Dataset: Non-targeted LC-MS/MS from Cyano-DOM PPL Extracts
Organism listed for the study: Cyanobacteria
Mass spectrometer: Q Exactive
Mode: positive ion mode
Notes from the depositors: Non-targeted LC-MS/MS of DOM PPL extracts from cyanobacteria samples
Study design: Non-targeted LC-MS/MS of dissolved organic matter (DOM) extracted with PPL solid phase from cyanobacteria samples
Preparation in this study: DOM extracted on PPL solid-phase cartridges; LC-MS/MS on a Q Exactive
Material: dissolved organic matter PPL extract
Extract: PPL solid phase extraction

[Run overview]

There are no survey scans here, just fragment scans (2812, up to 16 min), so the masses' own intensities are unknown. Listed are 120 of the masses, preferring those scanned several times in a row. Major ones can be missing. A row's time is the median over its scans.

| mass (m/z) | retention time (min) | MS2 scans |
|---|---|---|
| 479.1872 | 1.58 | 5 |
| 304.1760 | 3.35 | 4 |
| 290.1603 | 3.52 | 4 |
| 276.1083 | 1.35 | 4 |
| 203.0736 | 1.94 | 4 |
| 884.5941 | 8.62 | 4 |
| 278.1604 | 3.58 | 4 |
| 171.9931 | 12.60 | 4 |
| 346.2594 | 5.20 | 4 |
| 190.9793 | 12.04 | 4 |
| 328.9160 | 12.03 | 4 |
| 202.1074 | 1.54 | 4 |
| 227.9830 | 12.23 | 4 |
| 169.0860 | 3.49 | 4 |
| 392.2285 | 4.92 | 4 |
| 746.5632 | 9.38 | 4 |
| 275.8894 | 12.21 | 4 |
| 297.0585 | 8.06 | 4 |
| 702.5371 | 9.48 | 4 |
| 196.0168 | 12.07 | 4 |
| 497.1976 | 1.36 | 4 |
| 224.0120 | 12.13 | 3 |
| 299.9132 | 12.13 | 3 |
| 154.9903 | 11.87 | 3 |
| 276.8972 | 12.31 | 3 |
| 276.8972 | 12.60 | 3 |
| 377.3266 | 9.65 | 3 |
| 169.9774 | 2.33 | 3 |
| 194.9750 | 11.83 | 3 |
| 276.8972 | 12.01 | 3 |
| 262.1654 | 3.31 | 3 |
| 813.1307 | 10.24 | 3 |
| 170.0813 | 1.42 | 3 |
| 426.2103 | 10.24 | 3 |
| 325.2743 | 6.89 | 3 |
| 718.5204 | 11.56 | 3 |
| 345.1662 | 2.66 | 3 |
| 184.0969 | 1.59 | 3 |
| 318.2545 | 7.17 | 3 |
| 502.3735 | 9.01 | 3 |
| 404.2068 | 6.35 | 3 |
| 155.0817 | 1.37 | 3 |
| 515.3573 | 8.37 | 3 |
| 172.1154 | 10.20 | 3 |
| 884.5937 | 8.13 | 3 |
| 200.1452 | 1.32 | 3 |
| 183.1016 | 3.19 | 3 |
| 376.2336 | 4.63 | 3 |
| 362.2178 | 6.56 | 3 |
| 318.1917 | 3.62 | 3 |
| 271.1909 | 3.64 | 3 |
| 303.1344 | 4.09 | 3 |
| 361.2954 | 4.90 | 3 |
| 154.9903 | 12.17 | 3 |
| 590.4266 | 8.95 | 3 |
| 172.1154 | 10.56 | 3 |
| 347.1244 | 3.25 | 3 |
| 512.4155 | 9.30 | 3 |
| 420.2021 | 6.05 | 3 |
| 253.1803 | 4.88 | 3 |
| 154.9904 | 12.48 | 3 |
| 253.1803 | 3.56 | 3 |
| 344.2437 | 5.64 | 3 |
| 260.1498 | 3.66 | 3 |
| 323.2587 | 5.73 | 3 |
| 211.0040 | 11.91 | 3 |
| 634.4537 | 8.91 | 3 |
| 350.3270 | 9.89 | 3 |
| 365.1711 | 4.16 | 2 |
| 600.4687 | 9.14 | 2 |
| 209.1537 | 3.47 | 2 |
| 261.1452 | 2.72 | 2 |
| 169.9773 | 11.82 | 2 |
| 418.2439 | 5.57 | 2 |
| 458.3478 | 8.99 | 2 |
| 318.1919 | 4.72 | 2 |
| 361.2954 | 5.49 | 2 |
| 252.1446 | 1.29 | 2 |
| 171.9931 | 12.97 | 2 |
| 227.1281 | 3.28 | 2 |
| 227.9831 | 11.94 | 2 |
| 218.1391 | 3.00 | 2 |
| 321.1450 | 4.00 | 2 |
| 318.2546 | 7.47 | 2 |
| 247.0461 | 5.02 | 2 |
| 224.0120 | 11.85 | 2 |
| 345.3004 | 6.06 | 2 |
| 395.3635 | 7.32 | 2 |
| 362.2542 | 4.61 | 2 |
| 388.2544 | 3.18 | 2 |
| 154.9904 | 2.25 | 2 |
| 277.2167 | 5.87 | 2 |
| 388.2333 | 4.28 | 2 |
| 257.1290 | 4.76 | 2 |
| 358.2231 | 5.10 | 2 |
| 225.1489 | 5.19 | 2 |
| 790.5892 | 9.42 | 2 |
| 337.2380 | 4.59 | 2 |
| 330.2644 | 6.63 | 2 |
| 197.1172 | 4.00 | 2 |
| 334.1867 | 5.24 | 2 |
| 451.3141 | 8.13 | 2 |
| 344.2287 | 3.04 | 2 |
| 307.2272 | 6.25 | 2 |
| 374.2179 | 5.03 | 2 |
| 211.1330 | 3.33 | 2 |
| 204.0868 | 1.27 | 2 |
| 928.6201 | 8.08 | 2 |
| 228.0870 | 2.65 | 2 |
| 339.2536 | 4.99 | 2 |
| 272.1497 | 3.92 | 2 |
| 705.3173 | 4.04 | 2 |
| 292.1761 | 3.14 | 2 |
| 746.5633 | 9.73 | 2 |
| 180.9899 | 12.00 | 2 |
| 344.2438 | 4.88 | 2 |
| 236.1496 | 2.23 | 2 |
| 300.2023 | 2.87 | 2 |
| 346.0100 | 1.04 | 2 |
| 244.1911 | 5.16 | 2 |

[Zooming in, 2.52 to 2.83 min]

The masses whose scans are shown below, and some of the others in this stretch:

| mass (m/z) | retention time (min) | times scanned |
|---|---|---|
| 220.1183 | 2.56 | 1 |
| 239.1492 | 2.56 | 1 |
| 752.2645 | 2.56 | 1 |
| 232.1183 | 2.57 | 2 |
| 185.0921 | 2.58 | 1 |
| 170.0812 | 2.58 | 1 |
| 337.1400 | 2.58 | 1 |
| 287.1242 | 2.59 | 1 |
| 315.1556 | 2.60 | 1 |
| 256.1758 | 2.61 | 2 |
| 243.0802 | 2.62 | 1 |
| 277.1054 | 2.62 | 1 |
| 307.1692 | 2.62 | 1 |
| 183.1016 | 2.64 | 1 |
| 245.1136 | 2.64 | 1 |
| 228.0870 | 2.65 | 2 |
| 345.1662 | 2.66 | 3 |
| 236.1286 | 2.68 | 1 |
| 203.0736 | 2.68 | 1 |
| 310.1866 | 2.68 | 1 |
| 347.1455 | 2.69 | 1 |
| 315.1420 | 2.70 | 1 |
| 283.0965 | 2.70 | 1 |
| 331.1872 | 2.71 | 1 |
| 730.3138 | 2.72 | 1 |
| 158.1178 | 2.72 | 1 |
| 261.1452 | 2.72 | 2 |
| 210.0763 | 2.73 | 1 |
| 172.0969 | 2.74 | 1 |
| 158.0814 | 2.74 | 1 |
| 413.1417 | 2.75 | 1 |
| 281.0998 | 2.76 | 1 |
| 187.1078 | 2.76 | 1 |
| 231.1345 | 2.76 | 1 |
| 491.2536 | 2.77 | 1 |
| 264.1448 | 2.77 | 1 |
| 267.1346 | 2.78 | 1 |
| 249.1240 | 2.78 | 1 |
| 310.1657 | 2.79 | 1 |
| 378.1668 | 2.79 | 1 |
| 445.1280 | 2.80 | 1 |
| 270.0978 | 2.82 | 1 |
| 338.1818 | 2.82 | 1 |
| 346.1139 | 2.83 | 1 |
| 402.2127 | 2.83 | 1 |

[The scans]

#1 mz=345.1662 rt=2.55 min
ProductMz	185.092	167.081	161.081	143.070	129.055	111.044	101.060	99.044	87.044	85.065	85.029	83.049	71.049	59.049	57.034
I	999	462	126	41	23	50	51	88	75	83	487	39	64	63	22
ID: Ranked ion formulas (unconfirmed): C15H25N2O7+, score 0.66. If right, neutral C15H24N2O7, [M+H]+. Assuming C15H25N2O7+: assigned product ions: 185.092 C8H13N2O3+, 167.081 C8H11N2O2+, 161.081 C7H13O4+, 143.070 C7H11O3+, 111.044 C6H7O2+, 101.060 C5H9O2+, 99.044 C5H7O2+, 87.044 C4H7O2+, 85.065 C5H9O+, 85.029 C4H5O2+, 71.049 C4H7O+, 59.049 C3H7O+.

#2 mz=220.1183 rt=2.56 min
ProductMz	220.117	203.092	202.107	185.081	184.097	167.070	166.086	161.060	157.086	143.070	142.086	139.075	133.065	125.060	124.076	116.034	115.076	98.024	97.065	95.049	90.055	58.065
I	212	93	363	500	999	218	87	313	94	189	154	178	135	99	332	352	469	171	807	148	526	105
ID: [M+H]+ of C9H17NO5, probably pantothenic acid, CC(C)(CO)C(O)C(=O)NCCC(=O)O.
Candidates for C9H17NO5 [M+H]+, with the chance of each: pantothenic acid, CC(C)(CO)C(O)C(=O)NCCC(=O)O (0.77); 3-[(3,5-dihydroxy-3-methylpentanoyl)amino]propanoic acid, CC(O)(CCO)CC(=O)NCCC(=O)O (0.04); 3-[(2,4-dihydroxy-4-methylpentanoyl)amino]propanoic acid, CC(C)(O)CC(O)C(=O)NCCC(=O)O (0.03); CC(C)(CO)C(O)C(=O)OCCC(N)=O (0.03); not listed (0.13)
Annotated peaks: 220.117 C9H18NO5+ (precursor); 203.092 C9H15O5+ loss of NH3; 202.107 C9H16NO4+ loss of H2O; 185.081 C9H13O4+ loss of H2O + NH3; 184.097 C9H14NO3+ loss of 2 H2O; 167.070 C9H11O3+ loss of 2 H2O + NH3; 166.086 C9H12NO2+ loss of 3 H2O; 157.086 C8H13O3+ loss of CH5NO2; 143.070 C7H11O3+ loss of C2H7NO2; 142.086 C7H12NO2+ loss of C2H6O3; 139.075 C8H11O2+; 125.060 C7H9O2+; 124.076 C7H10NO+; 116.034 C4H6NO3+ loss of C5H12O2; 115.076 C6H11O2+ loss of C3H7NO3; 98.024 C4H4NO2+; 97.065 C6H9O+ loss of C3H9NO4; 95.049 C6H7O+; 90.055 C3H8NO2+ loss of C6H10O3; 58.065 C3H8N+ loss of C6H10O5

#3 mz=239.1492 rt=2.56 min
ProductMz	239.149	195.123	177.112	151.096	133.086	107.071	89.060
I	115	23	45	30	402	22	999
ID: Ion formula C10H23O6+; adduct and structure open.
Annotated peaks: 239.149 C10H23O6+ (precursor); 177.112 C8H17O4+ loss of C2H6O2; 133.086 C6H13O3+ loss of C4H10O3; 89.060 C4H9O2+ loss of C6H14O4

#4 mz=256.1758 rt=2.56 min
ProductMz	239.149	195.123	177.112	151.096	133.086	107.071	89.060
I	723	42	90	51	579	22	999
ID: Best structure, with high confidence: pentaethylene glycol, OCCOCCOCCOCCOCCO (C10H22O6, [M+NH4]+).
Candidates for C10H22O6 [M+NH4]+, with the chance of each: pentaethylene glycol, OCCOCCOCCOCCOCCO (0.91); not listed (0.09)
Annotated peaks: 239.149 C10H23O6+ loss of NH3; 195.123 C8H19O5+ loss of C2H7NO; 177.112 C8H17O4+; 151.096 C6H15O4+ loss of C4H11NO2; 133.086 C6H13O3+; 89.060 C4H9O2+

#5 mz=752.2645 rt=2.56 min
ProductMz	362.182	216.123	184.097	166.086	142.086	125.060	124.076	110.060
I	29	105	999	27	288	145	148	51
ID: Ranked ion formulas (unconfirmed): C28H50NO20S+, score 0.49; C24H50NO25+, score 0.49. Small ions: 142.086 C7H12NO2+, 125.060 C7H9O2+, 124.076 C7H10NO+, 110.060 C6H8NO+.

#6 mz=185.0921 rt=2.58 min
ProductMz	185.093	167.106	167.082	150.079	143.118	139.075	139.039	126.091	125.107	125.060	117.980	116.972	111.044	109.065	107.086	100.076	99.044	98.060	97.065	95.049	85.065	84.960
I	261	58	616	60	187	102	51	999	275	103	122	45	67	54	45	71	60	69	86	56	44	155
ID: Tentative composition C8H13N2O3+.
Annotated peaks: 185.093 C8H13N2O3+ (precursor); 167.082 C8H11N2O2+ loss of H2O; 139.039 C7H7O3+ loss of CH6N2; 126.091 C7H12NO+ loss of CHNO2; 125.060 C7H9O2+ loss of CH4N2O; 111.044 C6H7O2+ loss of C2H6N2O; 109.065 C7H9O+ loss of CH4N2O2; 100.076 C5H10NO+ loss of C3H3NO2; 99.044 C5H7O2+ loss of C3H6N2O; 98.060 C5H8NO+ loss of C3H5NO2; 97.065 C6H9O+ loss of C2H4N2O2; 95.049 C6H7O+ loss of C2H6N2O2; 85.065 C5H9O+ loss of C3H4N2O2

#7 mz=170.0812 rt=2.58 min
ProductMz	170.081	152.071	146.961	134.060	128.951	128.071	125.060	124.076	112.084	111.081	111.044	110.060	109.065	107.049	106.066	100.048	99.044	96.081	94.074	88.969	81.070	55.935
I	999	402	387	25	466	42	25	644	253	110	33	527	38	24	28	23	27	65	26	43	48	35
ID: Ion formula C8H12NO3+; adduct and structure open.
Annotated peaks: 170.081 C8H12NO3+ (precursor); 152.071 C8H10NO2+ loss of H2O; 128.071 C6H10NO2+ loss of C2H2O; 124.076 C7H10NO+ loss of CH2O2; 111.081 C7H11O+ loss of CHNO2; 111.044 C6H7O2+ loss of C2H5NO; 110.060 C6H8NO+ loss of C2H4O2; 109.065 C7H9O+ loss of CH3NO2; 106.066 C7H8N+ loss of CH2O2 + H2O; 99.044 C5H7O2+ loss of C3H5NO; 96.081 C6H10N+ loss of C2H2O3; 81.070 C6H9+ loss of C2H3NO3

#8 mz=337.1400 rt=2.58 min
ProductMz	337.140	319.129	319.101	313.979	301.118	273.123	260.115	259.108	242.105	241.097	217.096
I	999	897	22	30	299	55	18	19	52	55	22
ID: Likely formula C16H20N2O6 ([M+H]+, ion C16H21N2O6+).
Annotated peaks: 337.140 C16H21N2O6+ (precursor); 319.129 C16H19N2O5+ loss of H2O; 301.118 C16H17N2O4+ loss of 2 H2O; 273.123 C15H17N2O3+ loss of CH2O2 + H2O; 241.097 C14H13N2O2+

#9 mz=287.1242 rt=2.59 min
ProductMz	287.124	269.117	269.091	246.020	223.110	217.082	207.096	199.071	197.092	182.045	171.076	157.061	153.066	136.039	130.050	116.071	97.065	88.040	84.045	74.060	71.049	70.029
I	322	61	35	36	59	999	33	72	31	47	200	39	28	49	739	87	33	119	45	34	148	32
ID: Ion formula C12H19N2O6+; adduct and structure open.
Annotated peaks: 287.124 C12H19N2O6+ (precursor); 217.082 C8H13N2O5+ loss of C4H6O; 199.071 C8H11N2O4+ loss of C4H8O2; 182.045 C8H8NO4+ loss of C4H11NO2; 171.076 C7H11N2O3+ loss of C5H8O3; 136.039 C7H6NO2+ loss of C5H13NO4; 130.050 C5H8NO3+ loss of C7H11NO3; 116.071 C5H10NO2+ loss of C7H9NO4; 88.040 C3H6NO2+ loss of C9H13NO4; 84.045 C4H6NO+; 71.049 C4H7O+

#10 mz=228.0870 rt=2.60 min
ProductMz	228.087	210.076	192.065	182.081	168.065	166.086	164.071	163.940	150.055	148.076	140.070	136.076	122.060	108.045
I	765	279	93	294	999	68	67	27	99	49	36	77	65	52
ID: Ion formula C10H14NO5+; adduct and structure open.
Annotated peaks: 228.087 C10H14NO5+ (precursor); 210.076 C10H12NO4+ loss of H2O; 192.065 C10H10NO3+ loss of 2 H2O; 182.081 C9H12NO3+ loss of CH2O2; 168.065 C8H10NO3+ loss of C2H4O2; 166.086 C9H12NO2+ loss of CH2O3; 164.071 C9H10NO2+ loss of CH2O2 + H2O; 150.055 C8H8NO2+ loss of C2H6O3; 148.076 C9H10NO+ loss of CH4O4; 136.076 C8H10NO+ loss of C2H4O4; 122.060 C7H8NO+ loss of C3H6O4; 108.045 C6H6NO+ loss of C4H8O4

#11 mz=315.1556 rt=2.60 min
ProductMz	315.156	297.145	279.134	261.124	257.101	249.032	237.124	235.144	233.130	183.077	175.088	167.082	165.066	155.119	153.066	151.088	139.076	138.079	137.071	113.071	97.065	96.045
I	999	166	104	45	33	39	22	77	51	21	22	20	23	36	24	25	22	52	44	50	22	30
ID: Tentative composition C14H23N2O6+.
Annotated peaks: 315.156 C14H23N2O6+ (precursor); 297.145 C14H21N2O5+ loss of H2O; 279.134 C14H19N2O4+ loss of 2 H2O; 261.124 C14H17N2O3+ loss of 3 H2O; 257.101 C12H17O6+ loss of C2H6N2; 237.124 C12H17N2O3+ loss of C2H6O3; 235.144 C13H19N2O2+ loss of CH4O4; 233.130 C13H17N2O2+; 183.077 C8H11N2O3+ loss of C6H12O3; 167.082 C8H11N2O2+ loss of C6H12O4; 165.066 C8H9N2O2+ loss of C6H14O4; 155.119 C8H15N2O+ loss of C6H8O5; 153.066 C7H9N2O2+ loss of C7H14O4; 151.088 C8H11N2O+ loss of C6H12O5; 139.076 C8H11O2+ loss of C6H12N2O4; 138.079 C7H10N2O+•; 137.071 C7H9N2O+ loss of C7H14O5; 113.071 C5H9N2O+; 97.065 C6H9O+; 96.045 C5H6NO+

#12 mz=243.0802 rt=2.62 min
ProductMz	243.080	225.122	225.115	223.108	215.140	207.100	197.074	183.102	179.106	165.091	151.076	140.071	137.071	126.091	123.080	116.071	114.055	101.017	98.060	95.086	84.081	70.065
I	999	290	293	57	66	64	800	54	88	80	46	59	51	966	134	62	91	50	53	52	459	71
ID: Ion formula C10H15N2O3S+; adduct and structure open.
Annotated peaks: 243.080 C10H15N2O3S+ (precursor); 197.074 C9H13N2OS+ loss of CH2O2; 183.102 C10H15O3+ loss of N2S; 165.091 C10H13O2+ loss of H2N2OS; 151.076 C9H11O2+ loss of CH4N2OS; 140.071 C7H10NO2+ loss of C3H5NOS; 137.071 C7H9N2O+ loss of C3H6O2S; 126.091 C7H12NO+ loss of C3H3NO2S; 123.080 C8H11O+ loss of C2H4N2O2S; 116.071 C5H10NO2+ loss of C5H5NOS; 114.055 C5H8NO2+ loss of C5H7NOS; 101.017 C3H5N2S+ loss of C7H10O3; 98.060 C5H8NO+ loss of C5H7NO2S; 95.086 C7H11+ loss of C3H4N2O3S; 84.081 C5H10N+ loss of C5H5NO3S; 70.065 C4H8N+ loss of C6H7NO3S

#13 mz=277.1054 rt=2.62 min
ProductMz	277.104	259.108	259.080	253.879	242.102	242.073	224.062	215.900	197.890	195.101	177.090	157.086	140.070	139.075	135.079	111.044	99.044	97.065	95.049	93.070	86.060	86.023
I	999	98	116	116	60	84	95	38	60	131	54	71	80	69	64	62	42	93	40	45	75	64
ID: Appears at about the same time as scan 4, and the two masses fit one molecule, C10H22O6, as [M+NH4]+ there and [M+K]+ here. That would make the ion C10H22KO6+.

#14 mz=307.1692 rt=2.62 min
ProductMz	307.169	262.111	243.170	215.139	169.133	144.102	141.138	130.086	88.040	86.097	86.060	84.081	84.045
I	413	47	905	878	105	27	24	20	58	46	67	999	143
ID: Ranked ion formulas (unconfirmed): C13H27N2O4S+, score 0.85. If right, neutral C13H26N2O4S, [M+H]+. Assuming C13H27N2O4S+: peaks explained: 262.111 C11H20NO4S+, 243.170 C12H23N2O3+, 215.139 C10H19N2O3+, 169.133 C9H17N2O+, 88.040 C3H6NO2+, 86.097 C5H12N+, 86.060 C4H8NO+, 84.081 C5H10N+, 84.045 C4H6NO+.

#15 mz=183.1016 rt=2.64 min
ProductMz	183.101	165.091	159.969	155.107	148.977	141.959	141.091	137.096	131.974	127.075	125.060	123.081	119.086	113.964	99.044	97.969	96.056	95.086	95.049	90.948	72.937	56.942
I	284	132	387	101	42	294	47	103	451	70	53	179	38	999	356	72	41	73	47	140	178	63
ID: Likely formula C10H14O3 ([M+H]+, ion C10H15O3+). Some main peaks are unassigned, so the spectrum may be mixed.

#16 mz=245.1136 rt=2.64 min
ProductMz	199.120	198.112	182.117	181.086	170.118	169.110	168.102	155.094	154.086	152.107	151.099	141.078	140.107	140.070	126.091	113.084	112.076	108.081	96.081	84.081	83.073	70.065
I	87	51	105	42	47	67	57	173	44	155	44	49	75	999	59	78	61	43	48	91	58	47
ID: Tentative composition C10H17N2O5+.
Annotated peaks: 170.118 C9H16NO2+ loss of CHNO3; 168.102 C9H14NO2+ loss of CH3NO3; 154.086 C8H12NO2+ loss of C2H5NO3; 152.107 C9H14NO+ loss of CH3NO4; 140.107 C8H14NO+ loss of C2H3NO4; 140.070 C7H10NO2+ loss of C3H7NO3; 126.091 C7H12NO+ loss of C3H5NO4; 112.076 C6H10NO+ loss of C4H7NO4; 108.081 C7H10N+ loss of C3H7NO5; 96.081 C6H10N+ loss of C4H7NO5; 84.081 C5H10N+ loss of C5H7NO5; 70.065 C4H8N+ loss of C6H9NO5

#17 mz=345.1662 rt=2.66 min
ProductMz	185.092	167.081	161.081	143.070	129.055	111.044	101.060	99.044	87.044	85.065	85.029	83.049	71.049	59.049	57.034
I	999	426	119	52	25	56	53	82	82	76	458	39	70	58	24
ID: Ranked ion formulas (unconfirmed): C15H25N2O7+, score 0.65. If right, neutral C15H24N2O7, [M+H]+. Assuming C15H25N2O7+: assigned product ions: 185.092 C8H13N2O3+, 167.081 C8H11N2O2+, 161.081 C7H13O4+, 143.070 C7H11O3+, 111.044 C6H7O2+, 101.060 C5H9O2+, 99.044 C5H7O2+, 87.044 C4H7O2+, 85.065 C5H9O+, 85.029 C4H5O2+, 71.049 C4H7O+, 59.049 C3H7O+.

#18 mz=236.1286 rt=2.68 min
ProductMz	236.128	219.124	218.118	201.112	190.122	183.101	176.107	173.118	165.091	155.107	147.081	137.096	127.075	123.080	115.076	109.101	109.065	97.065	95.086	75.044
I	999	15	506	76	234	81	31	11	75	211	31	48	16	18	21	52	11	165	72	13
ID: Likely formula C13H17NO3 ([M+H]+, ion C13H18NO3+).
Annotated peaks: 236.128 C13H18NO3+ (precursor); 218.118 C13H16NO2+ loss of H2O; 190.122 C12H16NO+ loss of CH2O2; 183.101 C10H15O3+ loss of C3H3N; 176.107 C11H14NO+ loss of C2H4O2; 165.091 C10H13O2+ loss of C3H5NO; 155.107 C9H15O2+ loss of C4H3NO; 147.081 C10H11O+ loss of C3H7NO2; 137.096 C9H13O+ loss of C4H5NO2; 115.076 C6H11O2+ loss of C7H7NO; 109.101 C8H13+ loss of C5H5NO3; 97.065 C6H9O+ loss of C7H9NO2; 95.086 C7H11+ loss of C6H7NO3

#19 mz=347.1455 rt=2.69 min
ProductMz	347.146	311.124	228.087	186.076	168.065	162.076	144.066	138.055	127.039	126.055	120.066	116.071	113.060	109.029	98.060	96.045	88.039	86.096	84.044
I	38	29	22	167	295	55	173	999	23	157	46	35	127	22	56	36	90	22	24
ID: [M+H-H2O]+ of C14H24N2O9; best candidate, uncertain: (NAM)-A, CC(=O)NC1C(O)OC(CO)C(O)C1OC(C)C(=O)NC(C)C(=O)O.
Candidates for C14H24N2O9 [M+H-H2O]+, with the chance of each: (NAM)-A, CC(=O)NC1C(O)OC(CO)C(O)C1OC(C)C(=O)NC(C)C(=O)O (0.50); not listed (0.50)
Annotated peaks: 347.146 C14H23N2O8+ (precursor); 186.076 C8H12NO4+ loss of C6H11NO4; 168.065 C8H10NO3+ loss of C6H13NO5; 162.076 C6H12NO4+ loss of C8H11NO4; 144.066 C6H10NO3+; 138.055 C7H8NO2+; 126.055 C6H8NO2+; 120.066 C4H10NO3+; 113.060 C6H9O2+; 98.060 C5H8NO+; 88.039 C3H6NO2+

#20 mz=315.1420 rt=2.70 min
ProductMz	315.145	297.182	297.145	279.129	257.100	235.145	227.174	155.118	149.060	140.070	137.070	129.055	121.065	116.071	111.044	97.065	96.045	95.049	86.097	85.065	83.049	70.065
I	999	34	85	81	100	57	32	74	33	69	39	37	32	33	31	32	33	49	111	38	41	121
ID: Small ions: 155.118 C8H15N2O+, 129.055 C6H9O3+, 116.071 C5H10NO2+, 97.065 C6H9O+, 96.045 C5H6NO+, 95.049 C6H7O+, 86.097 C5H12N+, 85.065 C5H9O+, 83.049 C5H7O+, 70.065 C4H8N+. Commonly read as 86.097 (leucine or isoleucine immonium), 70.065 (proline immonium), though other structures fit.

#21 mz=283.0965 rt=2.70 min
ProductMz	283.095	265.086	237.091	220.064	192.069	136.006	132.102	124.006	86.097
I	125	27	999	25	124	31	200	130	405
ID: Likely formula C9H18N2O6S ([M+H]+, ion C9H19N2O6S+).
Candidates for C9H18N2O6S [M+H]+, with the chance of each: CC(C)CC(NC(=O)C(N)CS(=O)(=O)O)C(=O)O (in silico) (0.13); 2-[(2-amino-3-sulfopropanoyl)amino]-3-methylpentanoic acid, CCC(C)C(NC(=O)C(N)CS(=O)(=O)O)C(=O)O (0.09); not listed (0.78)
Annotated peaks: 283.095 C9H19N2O6S+ (precursor); 237.091 C8H17N2O4S+ loss of CH2O2; 192.069 C7H14NO3S+ loss of C2H5NO3; 132.102 C6H14NO2+ loss of C3H5NO4S; 124.006 C2H6NO3S+ loss of C7H13NO3; 86.097 C5H12N+ loss of C4H7NO6S

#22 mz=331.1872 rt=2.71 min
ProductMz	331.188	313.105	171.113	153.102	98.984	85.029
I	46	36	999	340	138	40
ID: Ranked ion formulas (unconfirmed): C15H27N2O6+, score 0.48.

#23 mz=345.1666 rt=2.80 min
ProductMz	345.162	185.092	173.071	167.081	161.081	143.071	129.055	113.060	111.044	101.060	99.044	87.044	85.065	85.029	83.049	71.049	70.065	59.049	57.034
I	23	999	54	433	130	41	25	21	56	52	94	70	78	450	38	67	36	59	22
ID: Ranked ion formulas (unconfirmed): C15H25N2O7+, score 0.59. If right, neutral C15H24N2O7, [M+H]+. Assuming C15H25N2O7+: assigned product ions: 185.092 C8H13N2O3+, 173.071 C10H9N2O+, 167.081 C8H11N2O2+, 161.081 C7H13O4+, 143.071 C7H11O3+, 111.044 C6H7O2+, 101.060 C5H9O2+, 99.044 C5H7O2+, 87.044 C4H7O2+, 85.065 C5H9O+, 85.029 C4H5O2+, 71.049 C4H7O+, 59.049 C3H7O+.

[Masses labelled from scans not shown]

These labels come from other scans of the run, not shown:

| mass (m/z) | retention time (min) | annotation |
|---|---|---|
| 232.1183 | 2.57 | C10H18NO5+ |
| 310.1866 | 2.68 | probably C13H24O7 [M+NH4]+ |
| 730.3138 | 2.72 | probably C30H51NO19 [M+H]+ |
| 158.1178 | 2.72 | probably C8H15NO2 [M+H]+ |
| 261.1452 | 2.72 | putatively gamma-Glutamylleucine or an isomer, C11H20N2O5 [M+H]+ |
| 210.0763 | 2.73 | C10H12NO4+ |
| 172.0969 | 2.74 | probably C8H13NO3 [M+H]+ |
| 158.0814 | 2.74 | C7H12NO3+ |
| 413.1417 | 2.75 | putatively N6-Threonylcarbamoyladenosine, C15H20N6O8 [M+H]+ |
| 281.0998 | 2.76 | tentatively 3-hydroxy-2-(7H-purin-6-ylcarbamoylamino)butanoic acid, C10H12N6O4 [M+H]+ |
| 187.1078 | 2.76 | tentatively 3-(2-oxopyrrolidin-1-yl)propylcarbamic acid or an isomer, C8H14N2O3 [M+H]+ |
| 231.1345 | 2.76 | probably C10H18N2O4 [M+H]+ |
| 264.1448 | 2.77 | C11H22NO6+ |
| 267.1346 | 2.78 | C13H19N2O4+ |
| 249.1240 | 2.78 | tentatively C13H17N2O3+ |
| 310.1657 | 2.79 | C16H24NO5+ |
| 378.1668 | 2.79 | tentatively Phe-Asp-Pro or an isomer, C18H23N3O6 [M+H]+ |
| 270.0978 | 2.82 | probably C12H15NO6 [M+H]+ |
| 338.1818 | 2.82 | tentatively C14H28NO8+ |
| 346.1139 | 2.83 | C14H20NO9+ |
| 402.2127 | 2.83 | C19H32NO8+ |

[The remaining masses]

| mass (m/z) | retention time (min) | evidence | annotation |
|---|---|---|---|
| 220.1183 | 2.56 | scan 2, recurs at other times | likely pantothenic acid, C9H17NO5 [M+H]+ (perhaps background, or a peak's tail) |
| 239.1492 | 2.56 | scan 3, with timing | probably [M+H]+ of the molecule that gives 256.1758 (pentaethylene glycol), usually a lab contaminant |
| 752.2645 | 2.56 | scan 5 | unknown |
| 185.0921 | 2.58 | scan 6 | tentatively C8H13N2O3+ |
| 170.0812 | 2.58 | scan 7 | C8H12NO3+ |
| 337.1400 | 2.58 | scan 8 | probably C16H20N2O6 [M+H]+ |
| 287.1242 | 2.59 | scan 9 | C12H19N2O6+ |
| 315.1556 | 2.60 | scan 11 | tentatively C14H23N2O6+ |
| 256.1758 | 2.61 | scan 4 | pentaethylene glycol, C10H22O6 [M+NH4]+, usually a lab contaminant |
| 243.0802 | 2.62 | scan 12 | C10H15N2O3S+ |
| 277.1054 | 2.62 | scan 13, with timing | probably [M+K]+ of the molecule that gives 256.1758 (pentaethylene glycol), usually a lab contaminant |
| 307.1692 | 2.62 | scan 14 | unknown |
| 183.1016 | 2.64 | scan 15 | probably C10H14O3 [M+H]+ (the spectrum may be mixed) |
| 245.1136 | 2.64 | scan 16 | tentatively C10H17N2O5+ |
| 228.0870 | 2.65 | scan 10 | C10H14NO5+ |
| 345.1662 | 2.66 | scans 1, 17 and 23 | unknown |
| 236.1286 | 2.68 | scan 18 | probably C13H17NO3 [M+H]+ |
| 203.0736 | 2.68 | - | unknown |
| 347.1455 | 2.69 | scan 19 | tentatively (NAM)-A, C14H24N2O9 [M+H-H2O]+ |
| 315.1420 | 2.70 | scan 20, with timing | probably [M+Na]+ of the molecule that gives 310.1866 (C13H24O7) |
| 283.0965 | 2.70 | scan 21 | probably C9H18N2O6S [M+H]+ |
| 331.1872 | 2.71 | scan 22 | unknown |
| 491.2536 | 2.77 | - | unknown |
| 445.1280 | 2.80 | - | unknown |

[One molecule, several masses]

- At 2.61 min, 3 masses probably come from one molecule, pentaethylene glycol (C10H22O6), usually a lab contaminant: 256.1758 [M+NH4]+, 239.1492 [M+H]+ and 277.1054 [M+K]+.
- At 2.68 min, 2 masses probably come from one molecule, C13H24O7: 310.1866 [M+NH4]+ and 315.1420 [M+Na]+.